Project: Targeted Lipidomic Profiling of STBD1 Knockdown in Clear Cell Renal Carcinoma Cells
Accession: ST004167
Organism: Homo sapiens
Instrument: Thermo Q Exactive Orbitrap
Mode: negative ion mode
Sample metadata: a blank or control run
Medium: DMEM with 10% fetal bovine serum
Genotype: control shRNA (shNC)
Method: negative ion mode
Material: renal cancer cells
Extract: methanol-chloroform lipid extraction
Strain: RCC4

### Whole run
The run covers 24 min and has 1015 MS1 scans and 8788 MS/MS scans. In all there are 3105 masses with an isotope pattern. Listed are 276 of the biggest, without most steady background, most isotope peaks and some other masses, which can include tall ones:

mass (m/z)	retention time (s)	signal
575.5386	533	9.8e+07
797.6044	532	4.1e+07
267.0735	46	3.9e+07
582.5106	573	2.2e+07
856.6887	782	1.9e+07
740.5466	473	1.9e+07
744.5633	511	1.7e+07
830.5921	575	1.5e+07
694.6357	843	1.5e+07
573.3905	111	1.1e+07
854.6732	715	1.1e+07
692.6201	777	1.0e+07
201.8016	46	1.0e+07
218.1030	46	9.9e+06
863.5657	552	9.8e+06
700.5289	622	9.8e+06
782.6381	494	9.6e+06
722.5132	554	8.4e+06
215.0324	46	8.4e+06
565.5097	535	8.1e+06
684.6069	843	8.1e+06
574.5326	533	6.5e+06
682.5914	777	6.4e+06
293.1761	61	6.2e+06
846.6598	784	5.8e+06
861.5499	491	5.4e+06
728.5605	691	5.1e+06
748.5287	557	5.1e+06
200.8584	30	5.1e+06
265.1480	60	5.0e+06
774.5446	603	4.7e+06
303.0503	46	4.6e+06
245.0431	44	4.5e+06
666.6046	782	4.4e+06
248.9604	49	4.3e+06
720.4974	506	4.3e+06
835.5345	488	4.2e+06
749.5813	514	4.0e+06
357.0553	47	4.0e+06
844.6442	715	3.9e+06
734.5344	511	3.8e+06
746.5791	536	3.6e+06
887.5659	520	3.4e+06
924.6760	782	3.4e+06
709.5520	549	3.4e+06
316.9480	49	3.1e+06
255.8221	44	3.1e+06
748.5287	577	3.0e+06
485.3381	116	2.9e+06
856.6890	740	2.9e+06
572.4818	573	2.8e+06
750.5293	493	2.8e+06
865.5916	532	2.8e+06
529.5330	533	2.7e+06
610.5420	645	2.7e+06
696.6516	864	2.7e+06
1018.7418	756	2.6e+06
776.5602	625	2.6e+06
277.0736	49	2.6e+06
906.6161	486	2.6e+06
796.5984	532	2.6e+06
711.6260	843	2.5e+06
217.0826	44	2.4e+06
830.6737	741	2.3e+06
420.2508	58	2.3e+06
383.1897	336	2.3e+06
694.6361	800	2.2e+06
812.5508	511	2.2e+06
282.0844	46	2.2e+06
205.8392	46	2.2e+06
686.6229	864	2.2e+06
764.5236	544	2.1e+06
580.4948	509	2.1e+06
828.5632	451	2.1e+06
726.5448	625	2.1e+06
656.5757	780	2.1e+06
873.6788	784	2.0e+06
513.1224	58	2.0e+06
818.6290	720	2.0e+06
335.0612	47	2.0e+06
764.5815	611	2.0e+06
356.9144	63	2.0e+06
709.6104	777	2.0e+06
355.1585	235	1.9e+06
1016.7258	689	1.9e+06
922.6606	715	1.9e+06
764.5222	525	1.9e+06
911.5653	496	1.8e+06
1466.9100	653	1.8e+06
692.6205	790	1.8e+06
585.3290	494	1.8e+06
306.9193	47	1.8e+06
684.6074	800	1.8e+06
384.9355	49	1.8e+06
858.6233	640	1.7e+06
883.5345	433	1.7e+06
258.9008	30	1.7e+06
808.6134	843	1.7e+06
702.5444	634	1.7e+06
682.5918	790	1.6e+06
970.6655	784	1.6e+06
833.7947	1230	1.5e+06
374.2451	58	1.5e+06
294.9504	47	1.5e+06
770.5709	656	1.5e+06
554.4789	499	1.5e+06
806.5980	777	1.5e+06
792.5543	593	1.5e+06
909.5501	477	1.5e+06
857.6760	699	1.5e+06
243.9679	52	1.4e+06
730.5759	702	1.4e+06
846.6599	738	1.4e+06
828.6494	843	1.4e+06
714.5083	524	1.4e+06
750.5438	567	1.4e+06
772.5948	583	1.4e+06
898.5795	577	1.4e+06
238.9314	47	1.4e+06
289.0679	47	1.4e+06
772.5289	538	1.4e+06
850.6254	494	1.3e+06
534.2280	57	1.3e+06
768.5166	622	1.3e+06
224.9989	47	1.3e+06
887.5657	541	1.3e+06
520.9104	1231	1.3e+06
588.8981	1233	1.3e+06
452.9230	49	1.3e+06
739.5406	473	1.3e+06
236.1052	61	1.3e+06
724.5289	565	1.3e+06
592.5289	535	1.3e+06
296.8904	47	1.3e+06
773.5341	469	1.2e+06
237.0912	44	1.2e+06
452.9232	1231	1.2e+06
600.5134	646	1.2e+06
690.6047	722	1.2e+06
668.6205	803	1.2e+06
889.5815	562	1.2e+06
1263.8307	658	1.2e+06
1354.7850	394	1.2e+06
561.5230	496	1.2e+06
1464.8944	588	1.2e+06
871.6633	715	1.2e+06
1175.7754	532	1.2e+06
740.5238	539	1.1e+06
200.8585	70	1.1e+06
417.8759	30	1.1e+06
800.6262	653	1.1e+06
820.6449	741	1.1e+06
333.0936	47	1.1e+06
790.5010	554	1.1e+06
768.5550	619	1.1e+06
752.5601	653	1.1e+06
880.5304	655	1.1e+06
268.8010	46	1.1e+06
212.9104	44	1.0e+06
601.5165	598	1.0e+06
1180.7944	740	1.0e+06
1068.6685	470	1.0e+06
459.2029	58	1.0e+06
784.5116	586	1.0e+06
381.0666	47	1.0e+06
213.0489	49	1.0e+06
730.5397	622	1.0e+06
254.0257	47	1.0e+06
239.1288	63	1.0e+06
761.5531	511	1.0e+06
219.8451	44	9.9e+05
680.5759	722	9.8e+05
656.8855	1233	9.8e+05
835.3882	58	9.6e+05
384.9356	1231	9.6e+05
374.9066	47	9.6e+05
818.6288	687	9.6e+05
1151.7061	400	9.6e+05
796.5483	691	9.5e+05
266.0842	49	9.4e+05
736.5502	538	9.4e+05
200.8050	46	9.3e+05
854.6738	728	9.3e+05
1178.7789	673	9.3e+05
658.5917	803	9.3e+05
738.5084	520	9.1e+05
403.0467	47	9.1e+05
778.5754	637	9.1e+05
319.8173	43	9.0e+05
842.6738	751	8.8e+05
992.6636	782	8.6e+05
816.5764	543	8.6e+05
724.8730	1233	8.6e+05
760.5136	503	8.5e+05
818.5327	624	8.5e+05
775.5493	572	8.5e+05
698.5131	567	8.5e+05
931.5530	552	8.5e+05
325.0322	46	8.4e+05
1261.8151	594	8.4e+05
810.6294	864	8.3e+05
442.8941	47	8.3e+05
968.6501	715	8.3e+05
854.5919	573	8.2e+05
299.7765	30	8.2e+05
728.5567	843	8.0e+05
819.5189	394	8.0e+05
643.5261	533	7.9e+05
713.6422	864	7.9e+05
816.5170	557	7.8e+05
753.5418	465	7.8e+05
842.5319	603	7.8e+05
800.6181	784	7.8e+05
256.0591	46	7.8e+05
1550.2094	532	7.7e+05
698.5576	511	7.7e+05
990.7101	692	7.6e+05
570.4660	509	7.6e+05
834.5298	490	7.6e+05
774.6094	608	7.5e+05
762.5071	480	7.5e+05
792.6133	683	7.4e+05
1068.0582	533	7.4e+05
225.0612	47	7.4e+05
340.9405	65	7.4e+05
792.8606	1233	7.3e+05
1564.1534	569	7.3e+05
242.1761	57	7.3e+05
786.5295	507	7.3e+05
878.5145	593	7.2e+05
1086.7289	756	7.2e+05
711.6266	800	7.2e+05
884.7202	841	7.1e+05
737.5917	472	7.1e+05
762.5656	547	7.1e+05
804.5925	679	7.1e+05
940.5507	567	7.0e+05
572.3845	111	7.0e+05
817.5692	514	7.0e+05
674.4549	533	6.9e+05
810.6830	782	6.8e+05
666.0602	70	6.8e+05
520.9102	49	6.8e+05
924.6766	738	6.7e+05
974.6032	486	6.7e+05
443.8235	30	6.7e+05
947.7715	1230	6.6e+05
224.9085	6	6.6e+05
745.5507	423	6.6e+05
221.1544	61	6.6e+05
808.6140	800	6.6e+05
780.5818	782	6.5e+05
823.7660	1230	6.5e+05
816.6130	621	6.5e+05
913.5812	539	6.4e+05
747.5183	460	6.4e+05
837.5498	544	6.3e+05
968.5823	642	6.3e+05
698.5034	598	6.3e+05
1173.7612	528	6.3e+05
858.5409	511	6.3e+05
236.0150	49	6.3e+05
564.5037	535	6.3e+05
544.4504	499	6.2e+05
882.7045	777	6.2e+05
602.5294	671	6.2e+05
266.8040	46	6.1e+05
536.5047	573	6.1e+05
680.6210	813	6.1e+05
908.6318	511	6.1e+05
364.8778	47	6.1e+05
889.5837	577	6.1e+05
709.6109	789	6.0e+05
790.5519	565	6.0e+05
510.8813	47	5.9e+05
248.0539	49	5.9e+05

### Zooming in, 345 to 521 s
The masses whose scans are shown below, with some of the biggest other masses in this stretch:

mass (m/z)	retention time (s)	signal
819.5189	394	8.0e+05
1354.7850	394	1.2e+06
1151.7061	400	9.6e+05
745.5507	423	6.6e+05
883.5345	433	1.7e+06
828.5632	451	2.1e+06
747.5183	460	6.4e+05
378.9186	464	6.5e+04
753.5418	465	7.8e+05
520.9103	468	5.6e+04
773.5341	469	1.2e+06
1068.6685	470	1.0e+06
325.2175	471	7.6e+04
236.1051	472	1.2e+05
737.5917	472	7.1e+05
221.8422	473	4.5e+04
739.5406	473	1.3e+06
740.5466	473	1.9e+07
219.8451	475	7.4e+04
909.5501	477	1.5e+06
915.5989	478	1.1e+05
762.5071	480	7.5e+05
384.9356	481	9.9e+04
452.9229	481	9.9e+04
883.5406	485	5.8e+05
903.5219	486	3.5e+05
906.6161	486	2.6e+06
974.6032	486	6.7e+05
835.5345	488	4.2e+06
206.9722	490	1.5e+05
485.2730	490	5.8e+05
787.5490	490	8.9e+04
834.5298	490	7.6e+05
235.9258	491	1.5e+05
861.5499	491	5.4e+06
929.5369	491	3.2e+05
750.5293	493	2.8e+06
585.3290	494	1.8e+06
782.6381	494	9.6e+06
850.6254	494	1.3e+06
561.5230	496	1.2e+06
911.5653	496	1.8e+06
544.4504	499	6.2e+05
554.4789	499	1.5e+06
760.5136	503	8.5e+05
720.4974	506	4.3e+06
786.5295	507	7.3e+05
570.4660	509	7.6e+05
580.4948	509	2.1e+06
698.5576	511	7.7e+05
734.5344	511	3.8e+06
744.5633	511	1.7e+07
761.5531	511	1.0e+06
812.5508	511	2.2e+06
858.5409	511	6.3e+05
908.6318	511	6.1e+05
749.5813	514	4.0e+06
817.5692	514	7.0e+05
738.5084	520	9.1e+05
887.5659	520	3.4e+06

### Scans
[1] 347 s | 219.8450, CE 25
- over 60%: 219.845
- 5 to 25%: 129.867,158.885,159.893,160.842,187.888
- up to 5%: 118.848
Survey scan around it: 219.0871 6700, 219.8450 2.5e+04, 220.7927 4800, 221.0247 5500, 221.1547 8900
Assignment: Reads as inorganic or metal-containing ion. Estimated probability 0.80.

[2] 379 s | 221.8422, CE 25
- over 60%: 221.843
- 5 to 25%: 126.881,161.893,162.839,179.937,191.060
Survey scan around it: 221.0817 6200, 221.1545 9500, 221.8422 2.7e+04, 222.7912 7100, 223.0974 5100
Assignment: Reads as inorganic or metal-containing ion. Estimated probability 0.65.

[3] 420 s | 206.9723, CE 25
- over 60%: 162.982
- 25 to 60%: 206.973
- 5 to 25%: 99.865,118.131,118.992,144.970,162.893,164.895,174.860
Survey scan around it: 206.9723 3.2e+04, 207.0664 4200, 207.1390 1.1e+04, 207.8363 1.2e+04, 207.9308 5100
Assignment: Reads as inorganic or metal-containing ion. Estimated probability 0.80.

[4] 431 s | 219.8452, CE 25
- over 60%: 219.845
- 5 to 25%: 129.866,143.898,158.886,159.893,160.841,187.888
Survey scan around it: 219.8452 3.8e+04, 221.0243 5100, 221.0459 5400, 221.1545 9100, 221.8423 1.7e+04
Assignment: Reads as inorganic or metal-containing ion. Estimated probability 0.80.

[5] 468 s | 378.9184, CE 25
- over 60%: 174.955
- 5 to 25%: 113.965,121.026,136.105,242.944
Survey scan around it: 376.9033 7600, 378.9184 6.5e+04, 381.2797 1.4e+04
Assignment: Reads as inorganic or metal-containing ion. Estimated probability 0.80.

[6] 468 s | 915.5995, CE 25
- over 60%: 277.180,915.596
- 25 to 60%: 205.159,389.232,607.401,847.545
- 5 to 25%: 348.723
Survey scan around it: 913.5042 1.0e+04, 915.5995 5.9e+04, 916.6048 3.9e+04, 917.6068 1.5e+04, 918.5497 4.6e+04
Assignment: [M-H]- of C56H84O10; best candidate, uncertain: CC(C)(C)c1cc(CCC(=O)OCC(CO)(COC(=O)CCc2cc(C(C)(C)C)c(O)c(C(C)(C)C)c2)COC(=O)CCc2cc(C(C)(C)C)c(O)c(C(C)(C)C)c2)cc(C(C)(C)C)c1O. Estimated probability 0.57. Class: Benzene and substituted derivatives. This scan alone may not settle the call.
Possible structures for C56H84O10 [M-H]- (probability): CC(C)(C)c1cc(CCC(=O)OCC(CO)(COC(=O)CCc2cc(C(C)(C)C)c(O)c(C(C)(C)C)c2)COC(=O)CCc2cc(C(C)(C)C)c(O)c(C(C)(C)C)c2)cc(C(C)(C)C)c1O (0.57); something else (0.43)
Annotated peaks: 915.596 C56H83O10- (precursor); 607.401 C38H55O6-; 389.232 C23H33O5-; 277.180 C17H25O3-; 205.159 C14H21O-

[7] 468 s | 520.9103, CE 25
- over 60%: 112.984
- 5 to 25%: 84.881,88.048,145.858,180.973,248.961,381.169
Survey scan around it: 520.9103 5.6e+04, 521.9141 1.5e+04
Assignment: Reads as inorganic or metal-containing ion. Estimated probability 0.80.

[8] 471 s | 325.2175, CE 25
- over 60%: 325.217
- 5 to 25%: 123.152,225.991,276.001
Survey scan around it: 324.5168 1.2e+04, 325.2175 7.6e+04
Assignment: Tentative composition C22H29O2-. This scan alone may not settle the call.

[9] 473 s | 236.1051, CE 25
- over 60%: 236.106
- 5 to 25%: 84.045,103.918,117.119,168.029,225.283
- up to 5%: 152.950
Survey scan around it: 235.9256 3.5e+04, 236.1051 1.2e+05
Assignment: Reads as inorganic or metal-containing ion. This scan alone may not settle the call. Estimated probability 0.78.

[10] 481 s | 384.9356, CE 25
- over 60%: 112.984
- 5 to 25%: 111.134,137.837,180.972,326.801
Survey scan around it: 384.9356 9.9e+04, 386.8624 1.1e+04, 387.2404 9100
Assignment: Reads as inorganic or metal-containing ion. Estimated probability 0.65.

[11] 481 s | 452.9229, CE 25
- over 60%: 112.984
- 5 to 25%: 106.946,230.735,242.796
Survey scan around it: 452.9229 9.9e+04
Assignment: Reads as inorganic or metal-containing ion. Estimated probability 0.65.

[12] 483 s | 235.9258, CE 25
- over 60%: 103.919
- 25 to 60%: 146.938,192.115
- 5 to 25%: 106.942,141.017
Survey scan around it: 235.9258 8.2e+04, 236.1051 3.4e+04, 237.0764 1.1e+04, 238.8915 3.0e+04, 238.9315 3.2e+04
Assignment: Reads as inorganic or metal-containing ion. Estimated probability 0.65.

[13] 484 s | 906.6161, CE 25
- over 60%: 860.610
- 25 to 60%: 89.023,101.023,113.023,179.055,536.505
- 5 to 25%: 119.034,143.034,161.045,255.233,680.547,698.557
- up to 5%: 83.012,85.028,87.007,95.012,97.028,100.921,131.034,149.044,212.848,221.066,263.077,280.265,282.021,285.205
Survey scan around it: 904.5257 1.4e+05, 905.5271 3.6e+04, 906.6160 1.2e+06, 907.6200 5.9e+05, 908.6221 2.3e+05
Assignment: Composition C47H88NO15-; not identified further. Estimated probability 0.97. Class: Sphingolipids.
Annotated peaks: 860.610 C46H86NO13- loss of CH2O2; 698.557 C40H76NO8-; 680.547 C40H74NO7-; 536.505 C34H66NO3-; 255.233 C16H31O2-; 179.055 C6H11O6-; 161.045 C6H9O5-; 143.034 C6H7O4-

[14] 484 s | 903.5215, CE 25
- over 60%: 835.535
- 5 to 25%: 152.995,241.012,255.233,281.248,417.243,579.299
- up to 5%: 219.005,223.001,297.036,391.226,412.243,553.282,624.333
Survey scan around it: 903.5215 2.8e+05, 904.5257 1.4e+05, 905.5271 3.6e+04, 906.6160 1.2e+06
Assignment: [M-H+HCOONa]- of PI 34:1, C43H81O13P. This ion alone may not settle the call. Estimated probability 0.91.
Annotated peaks: 835.535 C43H80O13P- loss of CHNaO2; 417.243 C28H33O3-; 281.248 C18H33O2-; 255.233 C16H31O2-

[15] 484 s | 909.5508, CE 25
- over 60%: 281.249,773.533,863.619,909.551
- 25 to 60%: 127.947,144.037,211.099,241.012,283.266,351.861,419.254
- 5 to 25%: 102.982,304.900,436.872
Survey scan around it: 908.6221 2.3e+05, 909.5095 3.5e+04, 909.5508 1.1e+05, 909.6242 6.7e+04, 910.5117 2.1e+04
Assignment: Composition C49H82O13P-; not identified further. This scan alone may not settle the call.

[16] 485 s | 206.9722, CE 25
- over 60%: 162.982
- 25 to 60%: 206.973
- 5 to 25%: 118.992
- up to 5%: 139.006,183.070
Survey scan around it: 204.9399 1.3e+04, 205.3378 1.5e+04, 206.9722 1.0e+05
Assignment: Reads as inorganic or metal-containing ion. Estimated probability 0.80.

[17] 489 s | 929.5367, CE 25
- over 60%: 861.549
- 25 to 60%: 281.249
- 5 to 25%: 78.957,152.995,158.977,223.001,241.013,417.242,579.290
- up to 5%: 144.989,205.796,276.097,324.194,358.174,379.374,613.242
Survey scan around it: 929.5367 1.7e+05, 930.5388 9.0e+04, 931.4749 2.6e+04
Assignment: Composition C46H83NaO15P-; not identified further. Estimated probability 0.97. Class: Glycerophospholipids. This ion alone may not settle the call.
Annotated peaks: 579.290 C25H49NaO11P-; 281.249 C18H33O2-

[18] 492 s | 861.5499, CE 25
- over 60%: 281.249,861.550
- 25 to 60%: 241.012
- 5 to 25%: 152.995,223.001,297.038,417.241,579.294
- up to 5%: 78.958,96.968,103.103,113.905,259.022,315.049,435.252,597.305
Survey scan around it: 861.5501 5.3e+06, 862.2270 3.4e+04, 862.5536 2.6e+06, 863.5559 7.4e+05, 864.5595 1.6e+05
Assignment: Lipid: PI 18:1_18:1 (C45H83O13P, [M-H]-).
Annotated peaks: 861.550 C45H82O13P- (precursor); 597.305 C27H50O12P-; 579.294 C27H48O11P-; 417.241 C21H38O6P-; 297.038 C9H14O9P-; 281.249 C18H33O2-; 259.022 C6H12O9P-; 241.012 C6H10O8P-; 223.001 C6H8O7P-; 152.995 C3H6O5P-

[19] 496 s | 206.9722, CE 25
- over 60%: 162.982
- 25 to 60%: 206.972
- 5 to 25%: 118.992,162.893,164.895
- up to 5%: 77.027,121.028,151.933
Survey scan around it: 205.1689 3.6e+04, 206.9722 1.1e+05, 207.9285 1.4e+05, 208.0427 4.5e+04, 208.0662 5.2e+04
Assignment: Reads as inorganic or metal-containing ion. Estimated probability 0.80.

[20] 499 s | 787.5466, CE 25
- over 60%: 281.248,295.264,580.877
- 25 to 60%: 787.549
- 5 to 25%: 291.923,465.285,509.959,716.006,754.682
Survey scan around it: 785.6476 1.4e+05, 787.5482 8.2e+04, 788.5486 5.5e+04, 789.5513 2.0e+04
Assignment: Tentative composition C43H80O10P-.
Annotated peaks: 787.549 C43H80O10P- (precursor); 465.285 C26H41O7-; 295.264 C19H35O2-; 281.248 C18H33O2-

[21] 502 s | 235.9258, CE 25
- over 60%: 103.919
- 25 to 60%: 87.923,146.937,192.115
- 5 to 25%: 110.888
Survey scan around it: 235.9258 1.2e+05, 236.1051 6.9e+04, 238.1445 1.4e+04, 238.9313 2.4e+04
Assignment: Reads as inorganic or metal-containing ion. Estimated probability 0.65.

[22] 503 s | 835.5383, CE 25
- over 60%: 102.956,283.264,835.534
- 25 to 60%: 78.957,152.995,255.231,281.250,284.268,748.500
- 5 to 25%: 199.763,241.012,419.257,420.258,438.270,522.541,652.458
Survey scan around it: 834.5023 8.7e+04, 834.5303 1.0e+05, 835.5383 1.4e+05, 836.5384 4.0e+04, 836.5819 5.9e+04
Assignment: This mass peaks at the same time as that of scan 14, and together they fit one molecule, C43H81O13P, as [M-H+HCOONa]- there and [M-H]- here. So this ion is probably C43H80O13P-.

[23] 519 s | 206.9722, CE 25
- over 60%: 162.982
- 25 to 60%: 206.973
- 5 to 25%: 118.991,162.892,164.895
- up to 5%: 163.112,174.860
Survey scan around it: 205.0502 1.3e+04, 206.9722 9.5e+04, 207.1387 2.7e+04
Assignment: Reads as inorganic or metal-containing ion. Estimated probability 0.80.

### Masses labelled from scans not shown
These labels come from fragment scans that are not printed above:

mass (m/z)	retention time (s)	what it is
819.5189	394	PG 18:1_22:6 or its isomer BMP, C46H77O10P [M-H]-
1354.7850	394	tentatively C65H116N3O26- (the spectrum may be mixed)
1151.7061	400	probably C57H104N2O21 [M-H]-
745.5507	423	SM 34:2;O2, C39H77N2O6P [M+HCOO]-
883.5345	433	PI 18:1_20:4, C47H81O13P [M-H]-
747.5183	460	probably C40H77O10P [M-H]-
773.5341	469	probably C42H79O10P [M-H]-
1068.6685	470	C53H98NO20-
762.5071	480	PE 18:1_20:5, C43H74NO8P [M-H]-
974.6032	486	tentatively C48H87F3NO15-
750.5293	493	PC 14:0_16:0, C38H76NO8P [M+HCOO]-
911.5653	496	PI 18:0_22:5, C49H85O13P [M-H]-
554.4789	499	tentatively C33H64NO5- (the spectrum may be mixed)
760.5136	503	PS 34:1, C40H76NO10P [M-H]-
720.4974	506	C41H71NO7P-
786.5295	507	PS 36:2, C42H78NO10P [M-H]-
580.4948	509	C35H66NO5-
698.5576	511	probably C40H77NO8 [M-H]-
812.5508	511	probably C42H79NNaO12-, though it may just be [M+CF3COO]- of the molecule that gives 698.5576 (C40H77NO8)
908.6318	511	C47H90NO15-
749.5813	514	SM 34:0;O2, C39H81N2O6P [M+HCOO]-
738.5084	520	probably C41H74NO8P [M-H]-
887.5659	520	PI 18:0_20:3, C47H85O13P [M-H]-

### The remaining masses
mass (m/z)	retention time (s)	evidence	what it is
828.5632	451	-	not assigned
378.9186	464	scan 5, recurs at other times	probably an inorganic or metal-containing ion (perhaps background, or a peak's tail)
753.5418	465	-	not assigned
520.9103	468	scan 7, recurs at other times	probably an inorganic or metal-containing ion (perhaps background, or a peak's tail)
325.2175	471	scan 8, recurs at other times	tentatively C22H29O2- (perhaps background, or a peak's tail)
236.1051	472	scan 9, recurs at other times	probably an inorganic or metal-containing ion (perhaps background, or a peak's tail)
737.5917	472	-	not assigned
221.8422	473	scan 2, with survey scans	probably an isotope peak of 219.8451
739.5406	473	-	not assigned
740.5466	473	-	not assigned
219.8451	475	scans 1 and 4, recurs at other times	probably an inorganic or metal-containing ion (perhaps background, or a peak's tail)
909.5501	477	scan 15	probably C49H82O13P-
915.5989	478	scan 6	tentatively CC(C)(C)c1cc(CCC(=O)OCC(CO)(COC(=O)CCc2cc(C(C)(C)C)c(O)c(C(C)(C)C)c2)COC(=O)CCc2cc(C(C)(C)C)c(O)c(C(C)(C)C)c2)cc(C(C)(C)C)c1O, C56H84O10 [M-H]-, usually a lab contaminant
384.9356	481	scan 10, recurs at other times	probably an inorganic or metal-containing ion (perhaps background, or a peak's tail)
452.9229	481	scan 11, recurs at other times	probably an inorganic or metal-containing ion (perhaps background, or a peak's tail)
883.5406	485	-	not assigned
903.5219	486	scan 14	likely PI 34:1, C43H81O13P [M-H+HCOONa]-
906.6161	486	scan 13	C47H88NO15-
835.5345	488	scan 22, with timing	probably [M-H]- of the molecule that gives 903.5219 (likely PI 34:1)
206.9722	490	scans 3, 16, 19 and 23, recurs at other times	probably an inorganic or metal-containing ion (perhaps background, or a peak's tail)
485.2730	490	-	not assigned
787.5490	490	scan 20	tentatively C43H80O10P-
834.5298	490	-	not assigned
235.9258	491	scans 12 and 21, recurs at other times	probably an inorganic or metal-containing ion (perhaps background, or a peak's tail)
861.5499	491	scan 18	PI 18:1_18:1, C45H83O13P [M-H]-
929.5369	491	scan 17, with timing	probably [M-H+HCOONa]- of the molecule that gives 861.5499 (PI 18:1_18:1)
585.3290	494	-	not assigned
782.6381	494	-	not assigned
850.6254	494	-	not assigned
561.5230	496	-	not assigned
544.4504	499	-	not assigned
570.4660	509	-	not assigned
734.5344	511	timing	probably [M+Cl]- of the molecule that gives 698.5576 (C40H77NO8)
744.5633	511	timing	probably [M+HCOO]- of the molecule that gives 698.5576 (C40H77NO8)
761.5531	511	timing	probably [M+NO3]- of the molecule that gives 698.5576 (C40H77NO8)
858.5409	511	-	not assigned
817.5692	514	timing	probably [M+HCOO+HCOONa]- of the molecule that gives 749.5813 (SM 34:0;O2)

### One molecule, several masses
- At 486 s, 2 masses probably come from one molecule, likely PI 34:1 (C43H81O13P): 903.5219 [M-H+HCOONa]- and 835.5345 [M-H]-.
- At 491 s, 2 masses probably come from one molecule, PI 18:1_18:1 (C45H83O13P): 861.5499 [M-H]- and 929.5369 [M-H+HCOONa]-.
- At 511 s, 4 masses probably come from one molecule, C40H77NO8: 698.5576 [M-H]-, 744.5633 [M+HCOO]-, 734.5344 [M+Cl]- and 761.5531 [M+NO3]-.
- At 514 s, 2 masses probably come from one molecule, SM 34:0;O2 (C39H81N2O6P): 749.5813 [M+HCOO]- and 817.5692 [M+HCOO+HCOONa]-.